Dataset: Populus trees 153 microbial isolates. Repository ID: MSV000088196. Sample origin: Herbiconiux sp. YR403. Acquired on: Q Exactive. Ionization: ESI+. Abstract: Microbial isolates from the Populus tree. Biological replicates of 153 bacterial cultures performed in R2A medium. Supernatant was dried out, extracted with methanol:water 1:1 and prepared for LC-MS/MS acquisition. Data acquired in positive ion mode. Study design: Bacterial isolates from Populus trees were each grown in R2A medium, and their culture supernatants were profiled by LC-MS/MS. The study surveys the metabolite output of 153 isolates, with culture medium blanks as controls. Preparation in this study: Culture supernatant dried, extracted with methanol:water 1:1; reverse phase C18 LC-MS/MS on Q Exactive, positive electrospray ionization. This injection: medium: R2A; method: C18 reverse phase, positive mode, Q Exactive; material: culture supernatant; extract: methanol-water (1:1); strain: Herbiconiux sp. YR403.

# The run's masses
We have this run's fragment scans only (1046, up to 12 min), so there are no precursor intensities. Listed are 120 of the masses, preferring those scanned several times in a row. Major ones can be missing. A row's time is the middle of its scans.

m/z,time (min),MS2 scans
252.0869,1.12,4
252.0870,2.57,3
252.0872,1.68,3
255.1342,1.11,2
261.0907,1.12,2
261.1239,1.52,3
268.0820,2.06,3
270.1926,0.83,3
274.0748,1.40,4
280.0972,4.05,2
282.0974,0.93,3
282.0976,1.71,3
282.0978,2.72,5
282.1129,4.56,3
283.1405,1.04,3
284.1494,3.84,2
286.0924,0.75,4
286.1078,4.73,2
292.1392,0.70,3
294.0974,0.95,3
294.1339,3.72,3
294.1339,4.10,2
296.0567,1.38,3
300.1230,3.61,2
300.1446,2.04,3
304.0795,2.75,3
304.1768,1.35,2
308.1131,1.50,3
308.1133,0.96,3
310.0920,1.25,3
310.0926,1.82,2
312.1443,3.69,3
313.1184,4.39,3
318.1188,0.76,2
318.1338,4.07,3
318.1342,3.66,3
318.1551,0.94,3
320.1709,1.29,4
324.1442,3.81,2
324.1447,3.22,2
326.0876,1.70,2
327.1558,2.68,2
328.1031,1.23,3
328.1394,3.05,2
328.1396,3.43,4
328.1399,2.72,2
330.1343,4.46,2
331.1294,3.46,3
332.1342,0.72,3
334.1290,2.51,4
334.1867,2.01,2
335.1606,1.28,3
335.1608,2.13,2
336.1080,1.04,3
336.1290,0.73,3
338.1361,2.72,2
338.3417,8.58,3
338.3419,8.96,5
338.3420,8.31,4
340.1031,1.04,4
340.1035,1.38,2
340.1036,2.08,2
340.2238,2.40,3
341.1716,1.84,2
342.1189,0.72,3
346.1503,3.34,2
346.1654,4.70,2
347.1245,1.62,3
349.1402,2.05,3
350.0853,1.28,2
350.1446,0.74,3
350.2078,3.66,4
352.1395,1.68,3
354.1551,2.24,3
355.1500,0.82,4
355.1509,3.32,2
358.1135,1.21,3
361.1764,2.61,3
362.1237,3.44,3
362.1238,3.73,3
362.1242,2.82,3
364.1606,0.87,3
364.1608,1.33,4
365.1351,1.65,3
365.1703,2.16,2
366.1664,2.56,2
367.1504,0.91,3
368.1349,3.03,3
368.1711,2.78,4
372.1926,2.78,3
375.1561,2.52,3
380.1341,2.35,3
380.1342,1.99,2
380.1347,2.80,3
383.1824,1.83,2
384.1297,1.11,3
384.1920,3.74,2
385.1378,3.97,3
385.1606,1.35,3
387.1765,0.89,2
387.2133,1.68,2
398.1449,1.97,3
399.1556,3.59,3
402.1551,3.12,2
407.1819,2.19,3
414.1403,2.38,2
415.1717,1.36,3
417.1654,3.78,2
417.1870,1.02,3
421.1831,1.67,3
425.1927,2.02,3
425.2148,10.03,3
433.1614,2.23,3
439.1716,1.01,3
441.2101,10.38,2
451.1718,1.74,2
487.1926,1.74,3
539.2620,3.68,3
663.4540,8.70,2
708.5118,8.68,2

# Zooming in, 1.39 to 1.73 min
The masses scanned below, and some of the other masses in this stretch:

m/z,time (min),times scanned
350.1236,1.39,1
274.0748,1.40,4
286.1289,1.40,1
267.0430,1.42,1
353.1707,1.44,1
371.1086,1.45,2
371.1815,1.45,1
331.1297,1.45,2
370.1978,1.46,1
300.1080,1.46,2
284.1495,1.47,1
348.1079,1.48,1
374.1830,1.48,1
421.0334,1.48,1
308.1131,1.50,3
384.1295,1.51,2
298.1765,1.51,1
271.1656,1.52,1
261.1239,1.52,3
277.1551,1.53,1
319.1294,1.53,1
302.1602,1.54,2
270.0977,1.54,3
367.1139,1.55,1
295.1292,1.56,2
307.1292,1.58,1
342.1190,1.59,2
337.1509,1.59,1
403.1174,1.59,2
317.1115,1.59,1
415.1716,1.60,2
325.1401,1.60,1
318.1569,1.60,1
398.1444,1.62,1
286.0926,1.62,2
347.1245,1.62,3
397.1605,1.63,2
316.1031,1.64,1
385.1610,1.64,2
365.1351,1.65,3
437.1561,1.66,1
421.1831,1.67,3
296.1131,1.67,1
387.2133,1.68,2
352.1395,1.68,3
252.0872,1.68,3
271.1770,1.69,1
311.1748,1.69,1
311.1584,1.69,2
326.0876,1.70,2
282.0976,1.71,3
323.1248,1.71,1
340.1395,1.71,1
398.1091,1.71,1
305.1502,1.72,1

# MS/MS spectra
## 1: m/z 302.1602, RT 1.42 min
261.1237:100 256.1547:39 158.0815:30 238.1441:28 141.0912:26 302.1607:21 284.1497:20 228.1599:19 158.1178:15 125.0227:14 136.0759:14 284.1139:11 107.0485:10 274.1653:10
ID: Best ion formula, uncertain: C14H24NO6+. Estimated probability 0.81.
Annotated peaks:
  107.0485 C7H7O+
  125.0227 C6H5O3+
  136.0759 C8H10NO+
  141.0912 C8H13O2+
  158.0815 C7H12NO3+
  158.1178 C8H16NO2+
  228.1599 C12H22NO3+
  238.1441 C13H20NO3+
  256.1547 C13H22NO4+
  274.1653 C13H24NO5+
  284.1497 C14H22NO5+
  302.1607 C14H24NO6+ precursor

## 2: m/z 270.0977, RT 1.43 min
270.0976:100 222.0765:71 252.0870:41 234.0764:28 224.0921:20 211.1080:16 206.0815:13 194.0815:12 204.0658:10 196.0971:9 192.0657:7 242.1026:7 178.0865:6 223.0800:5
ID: Ion formula C12H16NO6+; adduct and structure open. Estimated probability 1.00.
Annotated peaks:
  178.0865 C10H12NO2+
  192.0657 C10H10NO3+
  194.0815 C10H12NO3+
  196.0971 C10H14NO3+
  204.0658 C11H10NO3+
  206.0815 C11H12NO3+
  222.0765 C11H12NO4+
  224.0921 C11H14NO4+
  234.0764 C12H12NO4+
  242.1026 C11H16NO5+
  252.0870 C12H14NO5+
  270.0976 C12H16NO6+ precursor

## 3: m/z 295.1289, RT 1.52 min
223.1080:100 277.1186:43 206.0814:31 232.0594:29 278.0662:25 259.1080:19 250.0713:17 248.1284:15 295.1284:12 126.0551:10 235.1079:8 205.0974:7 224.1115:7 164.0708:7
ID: C14H19N2O5+; most likely C14H18N2O5 as [M+H]+. No structure assigned. Estimated probability 0.82.
Annotated peaks:
  164.0708 C9H10NO2+
  205.0974 C11H13N2O2+
  206.0814 C11H12NO3+
  223.1080 C11H15N2O3+
  235.1079 C12H15N2O3+
  250.0713 C12H12NO5+
  259.1080 C14H15N2O3+
  277.1186 C14H17N2O4+
  295.1284 C14H19N2O5+ precursor

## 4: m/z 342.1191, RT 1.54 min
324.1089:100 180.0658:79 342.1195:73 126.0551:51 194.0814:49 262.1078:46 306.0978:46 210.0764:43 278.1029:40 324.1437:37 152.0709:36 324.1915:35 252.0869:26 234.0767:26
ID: C15H20NO8+; most likely C15H19NO8 as [M+H]+. No structure assigned. Estimated probability 0.71.
Annotated peaks:
  152.0709 C8H10NO2+
  180.0658 C9H10NO3+
  194.0814 C10H12NO3+
  210.0764 C10H12NO4+
  234.0767 C12H12NO4+
  252.0869 C12H14NO5+
  262.1078 C14H16NO4+
  278.1029 C14H16NO5+
  306.0978 C15H16NO6+
  324.1089 C15H18NO7+
  342.1195 C15H20NO8+ precursor

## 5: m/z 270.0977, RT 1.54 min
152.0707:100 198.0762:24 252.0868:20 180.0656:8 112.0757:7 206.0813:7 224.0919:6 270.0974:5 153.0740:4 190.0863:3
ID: C12H16NO6+; most likely C12H15NO6 as [M+H]+. No structure assigned. Estimated probability 0.85.
Annotated peaks:
  112.0757 C6H10NO+
  152.0707 C8H10NO2+
  180.0656 C9H10NO3+
  198.0762 C9H12NO4+
  206.0813 C11H12NO3+
  224.0919 C11H14NO4+
  252.0868 C12H14NO5+
  270.0974 C12H16NO6+ precursor

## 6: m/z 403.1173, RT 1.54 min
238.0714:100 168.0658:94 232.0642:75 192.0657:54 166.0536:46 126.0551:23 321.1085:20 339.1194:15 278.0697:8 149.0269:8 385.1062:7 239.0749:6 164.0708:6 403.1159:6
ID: C16H23N2O8S+; most likely C16H22N2O8S as [M+H]+. No structure assigned. Estimated probability 0.98. Likely class: Carboxylic acids and derivatives.
Annotated peaks:
  149.0269 C5H9O3S+
  164.0708 C9H10NO2+
  166.0536 C5H12NO3S+
  168.0658 C8H10NO3+
  192.0657 C10H10NO3+
  232.0642 C9H14NO4S+
  238.0714 C11H12NO5+
  278.0697 C10H16NO6S+
  321.1085 C15H17N2O6+
  339.1194 C15H19N2O7+
  385.1062 C16H21N2O7S+
  403.1159 C16H23N2O8S+ precursor

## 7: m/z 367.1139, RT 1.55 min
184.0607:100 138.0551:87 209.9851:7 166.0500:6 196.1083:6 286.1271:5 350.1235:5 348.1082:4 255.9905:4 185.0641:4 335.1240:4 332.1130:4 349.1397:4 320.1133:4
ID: Best ion formula, uncertain: C16H19N2O8+. Estimated probability 0.57.
Annotated peaks:
  138.0551 C7H8NO2+
  166.0500 C8H8NO3+
  184.0607 C8H10NO4+

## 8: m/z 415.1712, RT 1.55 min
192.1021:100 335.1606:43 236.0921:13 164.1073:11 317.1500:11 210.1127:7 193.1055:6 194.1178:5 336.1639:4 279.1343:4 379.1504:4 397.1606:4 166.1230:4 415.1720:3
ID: C18H27N2O9+; most likely C18H26N2O9 as [M+H]+. No structure assigned. Estimated probability 0.85.
Annotated peaks:
  164.1073 C10H14NO+
  192.1021 C11H14NO2+
  194.1178 C11H16NO2+
  210.1127 C11H16NO3+
  236.0921 C12H14NO4+
  279.1343 C14H19N2O4+
  317.1500 C17H21N2O4+
  335.1606 C17H23N2O5+
  379.1504 C18H23N2O7+
  397.1606 C18H25N2O8+
  415.1720 C18H27N2O9+ precursor

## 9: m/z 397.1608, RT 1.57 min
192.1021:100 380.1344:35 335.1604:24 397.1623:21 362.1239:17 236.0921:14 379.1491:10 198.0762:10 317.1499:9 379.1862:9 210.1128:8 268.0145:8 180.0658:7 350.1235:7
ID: Appears at about the same time as scan 8, and together they fit one molecule, C18H26N2O9, as [M+H]+ there and [M+H-H2O]+ here. That would make the ion C18H25N2O8+.
Annotated peaks:
  180.0658 C9H10NO3+
  192.1021 C11H14NO2+
  198.0762 C9H12NO4+
  210.1128 C11H16NO3+
  236.0921 C12H14NO4+
  317.1499 C17H21N2O4+
  335.1604 C17H23N2O5+
  350.1235 C17H20NO7+
  362.1239 C18H20NO7+
  379.1491 C18H23N2O7+
  380.1344 C18H22NO8+
  397.1623 C18H25N2O8+ precursor

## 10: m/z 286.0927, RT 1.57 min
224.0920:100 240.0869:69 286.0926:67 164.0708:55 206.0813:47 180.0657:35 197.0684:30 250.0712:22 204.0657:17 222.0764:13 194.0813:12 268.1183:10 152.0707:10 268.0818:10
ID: C12H16NO7+; most likely C12H15NO7 as [M+H]+. No structure assigned. Estimated probability 0.95.
Annotated peaks:
  152.0707 C8H10NO2+
  164.0708 C9H10NO2+
  180.0657 C9H10NO3+
  194.0813 C10H12NO3+
  197.0684 C9H11NO4+•
  204.0657 C11H10NO3+
  206.0813 C11H12NO3+
  222.0764 C11H12NO4+
  224.0920 C11H14NO4+
  240.0869 C11H14NO5+
  250.0712 C12H12NO5+
  268.0818 C12H14NO6+
  286.0926 C12H16NO7+ precursor

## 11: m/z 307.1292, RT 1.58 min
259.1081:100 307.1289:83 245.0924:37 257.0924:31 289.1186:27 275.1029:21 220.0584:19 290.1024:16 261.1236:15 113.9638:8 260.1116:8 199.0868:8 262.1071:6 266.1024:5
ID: Ion formula C15H19N2O5+; adduct and structure open. Estimated probability 0.99.
Annotated peaks:
  199.0868 C12H11N2O+
  245.0924 C13H13N2O3+
  257.0924 C14H13N2O3+
  259.1081 C14H15N2O3+
  261.1236 C14H17N2O3+
  262.1071 C14H16NO4+
  266.1024 C13H16NO5+
  275.1029 C14H15N2O4+
  289.1186 C15H17N2O4+
  290.1024 C15H16NO5+
  307.1289 C15H19N2O5+ precursor

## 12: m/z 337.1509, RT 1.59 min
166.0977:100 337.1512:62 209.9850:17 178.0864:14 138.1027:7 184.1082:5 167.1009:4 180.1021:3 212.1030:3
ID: Level 4: C15H20N4O5 | [M+H]+.
Annotated peaks:
  138.1027 C7H12N3+
  166.0977 C8H12N3O+
  178.0864 C10H12NO2+
  184.1082 C8H14N3O2+
  337.1512 C15H21N4O5+ precursor

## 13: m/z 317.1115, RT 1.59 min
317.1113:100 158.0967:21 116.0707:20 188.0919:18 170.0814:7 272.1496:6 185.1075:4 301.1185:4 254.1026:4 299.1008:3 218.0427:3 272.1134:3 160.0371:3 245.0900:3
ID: Elutes with scan 3, and together they fit one molecule, C14H18N2O5, as [M+H]+ there and [M+Na]+ here. Likely Glutamylphenylalanine, NC(CCC(=O)NC(Cc1ccccc1)C(=O)O)C(=O)O or a close isomer (C14H18N2O5, [M+Na]+). This scan alone may not settle the call. Estimated probability 0.84.
Annotated peaks:
  116.0707 C5H10NO2+
  158.0967 C11H12N+
  160.0371 C7H7NNaO2+
  170.0814 C8H12NO3+
  185.1075 C12H13N2+
  188.0919 C8H14NO4+
  218.0427 C9H9NNaO4+
  245.0900 C11H14N2NaO3+
  254.1026 C12H16NO5+
  272.1134 C13H17N2NaO3+•
  299.1008 C14H16N2NaO4+
  317.1113 C14H18N2NaO5+ precursor
Chance of each structure for C14H18N2O5 [M+Na]+:
  Glutamylphenylalanine, NC(CCC(=O)NC(Cc1ccccc1)C(=O)O)C(=O)O, p=0.15
  none of these, p=0.85

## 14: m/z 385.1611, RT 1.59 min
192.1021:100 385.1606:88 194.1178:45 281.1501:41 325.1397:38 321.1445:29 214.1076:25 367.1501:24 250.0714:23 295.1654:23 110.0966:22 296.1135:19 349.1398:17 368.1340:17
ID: C17H25N2O8+; most likely C17H24N2O8 as [M+H]+. No structure assigned. Estimated probability 0.83.
Annotated peaks:
  110.0966 C7H12N+
  192.1021 C11H14NO2+
  194.1178 C11H16NO2+
  214.1076 C10H16NO4+
  250.0714 C12H12NO5+
  281.1501 C14H21N2O4+
  295.1654 C15H23N2O4+
  296.1135 C14H18NO6+
  321.1445 C16H21N2O5+
  325.1397 C15H21N2O6+
  349.1398 C17H21N2O6+
  367.1501 C17H23N2O7+
  368.1340 C17H22NO8+
  385.1606 C17H25N2O8+ precursor

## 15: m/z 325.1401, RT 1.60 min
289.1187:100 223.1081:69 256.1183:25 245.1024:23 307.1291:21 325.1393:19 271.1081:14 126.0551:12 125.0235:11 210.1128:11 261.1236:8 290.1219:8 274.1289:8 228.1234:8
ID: Ion formula C15H21N2O6+; adduct and structure open. Estimated probability 0.93.
Annotated peaks:
  125.0235 C6H5O3+
  210.1128 C11H16NO3+
  223.1081 C11H15N2O3+
  228.1234 C11H18NO4+
  245.1024 C11H17O6+
  256.1183 C12H18NO5+
  261.1236 C14H17N2O3+
  271.1081 C15H15N2O3+
  289.1187 C15H17N2O4+
  307.1291 C15H19N2O5+
  325.1393 C15H21N2O6+ precursor

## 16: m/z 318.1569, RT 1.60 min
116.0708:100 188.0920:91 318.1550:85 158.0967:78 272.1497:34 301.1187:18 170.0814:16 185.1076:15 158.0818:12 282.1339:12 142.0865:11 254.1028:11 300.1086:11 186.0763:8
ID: Fragments with one fitting formula: 170.0814 C8H12NO3+, 158.0967 C11H12N+, 158.0818 C7H12NO3+, 142.0865 C7H12NO2+, 116.0708 C5H10NO2+.

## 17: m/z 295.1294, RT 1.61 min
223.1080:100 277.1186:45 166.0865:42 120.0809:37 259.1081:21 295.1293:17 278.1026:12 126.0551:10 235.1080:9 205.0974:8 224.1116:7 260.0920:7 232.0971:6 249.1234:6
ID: Elutes with scan 13, and the two masses fit one molecule, C14H18N2O5, as [M+Na]+ there and [M+H]+ here. So this ion is probably C14H19N2O5+.
Annotated peaks:
  120.0809 C8H10N+
  166.0865 C9H12NO2+
  205.0974 C11H13N2O2+
  223.1080 C11H15N2O3+
  232.0971 C13H14NO3+
  235.1080 C12H15N2O3+
  249.1234 C13H17N2O3+
  259.1081 C14H15N2O3+
  260.0920 C14H14NO4+
  277.1186 C14H17N2O4+
  278.1026 C14H16NO5+
  295.1293 C14H19N2O5+ precursor

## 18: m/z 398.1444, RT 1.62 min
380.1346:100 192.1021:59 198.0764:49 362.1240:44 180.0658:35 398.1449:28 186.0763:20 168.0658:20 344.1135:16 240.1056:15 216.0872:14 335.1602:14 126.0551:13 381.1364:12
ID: C18H24NO9+; most likely C18H23NO9 as [M+H]+. No structure assigned. Estimated probability 0.84.
Annotated peaks:
  168.0658 C8H10NO3+
  180.0658 C9H10NO3+
  186.0763 C8H12NO4+
  192.1021 C11H14NO2+
  198.0764 C9H12NO4+
  216.0872 C9H14NO5+
  344.1135 C18H18NO6+
  362.1240 C18H20NO7+
  380.1346 C18H22NO8+
  398.1449 C18H24NO9+ precursor

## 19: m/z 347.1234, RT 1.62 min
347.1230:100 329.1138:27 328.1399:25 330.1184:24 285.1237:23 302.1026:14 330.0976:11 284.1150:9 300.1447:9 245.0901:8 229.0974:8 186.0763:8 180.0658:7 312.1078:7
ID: Best ion formula, uncertain: C17H19N2O6+. Estimated probability 0.56.
Annotated peaks:
  180.0658 C9H10NO3+
  186.0763 C8H12NO4+
  229.0974 C13H13N2O2+
  245.0901 C10H15NO6+•
  284.1150 C16H16N2O3+•
  285.1237 C16H17N2O3+
  302.1026 C16H16NO5+
  329.1138 C17H17N2O5+
  330.0976 C17H16NO6+
  347.1230 C17H19N2O6+ precursor

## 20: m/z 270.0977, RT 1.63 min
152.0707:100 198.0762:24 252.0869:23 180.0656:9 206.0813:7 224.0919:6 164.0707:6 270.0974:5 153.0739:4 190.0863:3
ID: Ion formula C12H16NO6+; adduct and structure open. Estimated probability 0.99.
Annotated peaks:
  152.0707 C8H10NO2+
  164.0707 C9H10NO2+
  180.0656 C9H10NO3+
  198.0762 C9H12NO4+
  206.0813 C11H12NO3+
  224.0919 C11H14NO4+
  252.0869 C12H14NO5+
  270.0974 C12H16NO6+ precursor

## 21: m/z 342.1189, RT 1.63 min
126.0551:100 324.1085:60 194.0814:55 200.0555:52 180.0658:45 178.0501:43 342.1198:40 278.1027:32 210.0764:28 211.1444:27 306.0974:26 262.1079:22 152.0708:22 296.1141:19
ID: C15H20NO8+; most likely C15H19NO8 as [M+H]+. No structure assigned. Estimated probability 0.71.
Annotated peaks:
  152.0708 C8H10NO2+
  178.0501 C9H8NO3+
  180.0658 C9H10NO3+
  194.0814 C10H12NO3+
  200.0555 C8H10NO5+
  210.0764 C10H12NO4+
  262.1079 C14H16NO4+
  278.1027 C14H16NO5+
  296.1141 C14H18NO6+
  306.0974 C15H16NO6+
  324.1085 C15H18NO7+
  342.1198 C15H20NO8+ precursor

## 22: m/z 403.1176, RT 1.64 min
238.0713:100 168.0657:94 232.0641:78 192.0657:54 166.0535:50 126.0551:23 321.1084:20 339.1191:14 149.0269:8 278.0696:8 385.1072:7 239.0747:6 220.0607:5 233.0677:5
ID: C16H23N2O8S+; most likely C16H22N2O8S as [M+H]+. No structure assigned. Estimated probability 0.98. Likely class: Carboxylic acids and derivatives.
Annotated peaks:
  149.0269 C5H9O3S+
  166.0535 C5H12NO3S+
  168.0657 C8H10NO3+
  192.0657 C10H10NO3+
  220.0607 C11H10NO4+
  232.0641 C9H14NO4S+
  238.0713 C11H12NO5+
  278.0696 C10H16NO6S+
  321.1084 C15H17N2O6+
  339.1191 C15H19N2O7+
  385.1072 C16H21N2O7S+

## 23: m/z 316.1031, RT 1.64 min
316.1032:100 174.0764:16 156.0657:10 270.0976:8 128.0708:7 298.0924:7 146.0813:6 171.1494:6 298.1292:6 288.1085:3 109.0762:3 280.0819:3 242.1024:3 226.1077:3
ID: Best ion formula, uncertain: C13H18NO8+. The call may need more than this one scan. Estimated probability 0.74.
Annotated peaks:
  128.0708 C6H10NO2+
  146.0813 C6H12NO3+
  156.0657 C7H10NO3+
  174.0764 C7H12NO4+
  226.1077 C11H16NO4+
  242.1024 C11H16NO5+
  270.0976 C12H16NO6+
  280.0819 C13H14NO6+
  288.1085 C12H18NO7+
  298.0924 C13H16NO7+
  316.1032 C13H18NO8+ precursor

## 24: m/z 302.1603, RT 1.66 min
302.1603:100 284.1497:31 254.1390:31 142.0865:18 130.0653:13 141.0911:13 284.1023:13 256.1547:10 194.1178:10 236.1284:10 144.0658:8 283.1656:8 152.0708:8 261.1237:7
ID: Ion formula C14H24NO6+; adduct and structure open. Estimated probability 0.97.
Annotated peaks:
  130.0653 C9H8N+
  141.0911 C8H13O2+
  142.0865 C7H12NO2+
  144.0658 C6H10NO3+
  152.0708 C8H10NO2+
  194.1178 C11H16NO2+
  236.1284 C13H18NO3+
  254.1390 C13H20NO4+
  256.1547 C13H22NO4+
  284.1497 C14H22NO5+
  302.1603 C14H24NO6+ precursor

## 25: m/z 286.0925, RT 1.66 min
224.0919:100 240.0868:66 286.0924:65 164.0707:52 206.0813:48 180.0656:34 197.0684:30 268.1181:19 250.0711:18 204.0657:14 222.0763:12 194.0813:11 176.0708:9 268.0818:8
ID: C12H16NO7+; most likely C12H15NO7 as [M+H]+. No structure assigned. Estimated probability 0.96.
Annotated peaks:
  164.0707 C9H10NO2+
  176.0708 C10H10NO2+
  180.0656 C9H10NO3+
  194.0813 C10H12NO3+
  197.0684 C9H11NO4+•
  204.0657 C11H10NO3+
  206.0813 C11H12NO3+
  222.0763 C11H12NO4+
  224.0919 C11H14NO4+
  240.0868 C11H14NO5+
  250.0711 C12H12NO5+
  268.0818 C12H14NO6+
  286.0924 C12H16NO7+ precursor

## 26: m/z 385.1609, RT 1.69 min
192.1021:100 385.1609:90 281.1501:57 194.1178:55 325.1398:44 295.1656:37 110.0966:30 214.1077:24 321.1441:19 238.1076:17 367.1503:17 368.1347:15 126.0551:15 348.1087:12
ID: C17H25N2O8+; most likely C17H24N2O8 as [M+H]+. No structure assigned. Estimated probability 0.84.
Annotated peaks:
  110.0966 C7H12N+
  192.1021 C11H14NO2+
  194.1178 C11H16NO2+
  214.1077 C10H16NO4+
  238.1076 C12H16NO4+
  281.1501 C14H21N2O4+
  295.1656 C15H23N2O4+
  321.1441 C16H21N2O5+
  325.1398 C15H21N2O6+
  367.1503 C17H23N2O7+
  368.1347 C17H22NO8+
  385.1609 C17H25N2O8+ precursor

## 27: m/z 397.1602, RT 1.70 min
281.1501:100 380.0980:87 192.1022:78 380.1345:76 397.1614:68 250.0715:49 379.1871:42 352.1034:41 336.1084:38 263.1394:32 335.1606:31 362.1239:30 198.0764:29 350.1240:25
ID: Appears at about the same time as scan 8, and the two masses fit one molecule, C18H26N2O9, as [M+H]+ there and [M+H-H2O]+ here. That would make the ion C18H25N2O8+.
Annotated peaks:
  192.1022 C11H14NO2+
  198.0764 C9H12NO4+
  250.0715 C12H12NO5+
  263.1394 C14H19N2O3+
  281.1501 C14H21N2O4+
  335.1606 C17H23N2O5+
  336.1084 C16H18NO7+
  350.1240 C17H20NO7+
  352.1034 C16H18NO8+
  362.1239 C18H20NO7+
  380.1345 C18H22NO8+
  397.1614 C18H25N2O8+ precursor

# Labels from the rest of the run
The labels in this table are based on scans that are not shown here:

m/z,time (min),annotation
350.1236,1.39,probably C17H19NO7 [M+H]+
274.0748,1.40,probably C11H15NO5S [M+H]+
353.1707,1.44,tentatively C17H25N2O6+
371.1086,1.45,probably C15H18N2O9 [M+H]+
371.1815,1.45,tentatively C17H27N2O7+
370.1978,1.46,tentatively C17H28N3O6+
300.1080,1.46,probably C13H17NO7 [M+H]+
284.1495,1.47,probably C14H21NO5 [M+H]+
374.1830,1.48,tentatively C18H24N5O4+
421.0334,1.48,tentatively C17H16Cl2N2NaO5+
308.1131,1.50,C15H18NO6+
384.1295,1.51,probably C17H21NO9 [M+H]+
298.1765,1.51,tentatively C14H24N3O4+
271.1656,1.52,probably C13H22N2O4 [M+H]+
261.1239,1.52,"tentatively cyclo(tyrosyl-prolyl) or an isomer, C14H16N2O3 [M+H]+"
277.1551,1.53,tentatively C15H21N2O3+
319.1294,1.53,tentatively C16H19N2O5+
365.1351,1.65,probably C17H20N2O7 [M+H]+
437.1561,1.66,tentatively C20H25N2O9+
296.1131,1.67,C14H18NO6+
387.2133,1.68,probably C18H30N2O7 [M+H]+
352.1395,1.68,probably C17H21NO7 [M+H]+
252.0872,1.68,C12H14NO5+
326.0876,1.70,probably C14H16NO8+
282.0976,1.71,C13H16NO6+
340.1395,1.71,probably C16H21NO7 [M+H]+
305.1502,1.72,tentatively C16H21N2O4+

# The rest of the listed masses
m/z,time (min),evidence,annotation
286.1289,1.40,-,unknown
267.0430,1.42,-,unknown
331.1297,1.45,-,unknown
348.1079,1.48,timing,probably [M+H-2H2O]+ of the molecule that gives 384.1295 (C17H21NO9)
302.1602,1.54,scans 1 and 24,tentatively C14H24NO6+
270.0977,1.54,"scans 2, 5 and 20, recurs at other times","probably C12H15NO6 [M+H]+ (perhaps background, or a peak's tail)"
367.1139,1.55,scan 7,tentatively C16H19N2O8+
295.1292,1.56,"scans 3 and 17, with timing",probably [M+H]+ of the molecule that gives 317.1115 (likely Glutamylphenylalanine or an isomer)
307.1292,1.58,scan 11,C15H19N2O5+
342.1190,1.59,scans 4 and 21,probably C15H19NO8 [M+H]+
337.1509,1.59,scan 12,probably C15H20N4O5 [M+H]+
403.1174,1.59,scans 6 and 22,probably C16H22N2O8S [M+H]+
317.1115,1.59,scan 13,"likely Glutamylphenylalanine or an isomer, C14H18N2O5 [M+Na]+"
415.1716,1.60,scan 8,probably C18H26N2O9 [M+H]+
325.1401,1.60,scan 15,C15H21N2O6+
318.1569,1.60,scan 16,unknown
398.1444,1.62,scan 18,probably C18H23NO9 [M+H]+
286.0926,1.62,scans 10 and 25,probably C12H15NO7 [M+H]+
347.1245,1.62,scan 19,tentatively C17H19N2O6+
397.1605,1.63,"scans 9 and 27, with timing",probably [M+H-H2O]+ of the molecule that gives 415.1716 (C18H26N2O9)
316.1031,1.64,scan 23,tentatively C13H18NO8+
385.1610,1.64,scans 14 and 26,probably C17H24N2O8 [M+H]+
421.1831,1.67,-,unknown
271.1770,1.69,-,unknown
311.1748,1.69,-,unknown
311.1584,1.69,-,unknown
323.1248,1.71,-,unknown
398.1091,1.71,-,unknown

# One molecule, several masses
- At 1.51 min, 2 masses probably come from one molecule, C17H21NO9: 384.1295 [M+H]+ and 348.1079 [M+H-2H2O]+.
- At 1.59 min, 2 masses probably come from one molecule, likely Glutamylphenylalanine or an isomer (C14H18N2O5): 317.1115 [M+Na]+ and 295.1292 [M+H]+.
- At 1.60 min, 2 masses probably come from one molecule, C18H26N2O9: 415.1716 [M+H]+ and 397.1605 [M+H-H2O]+.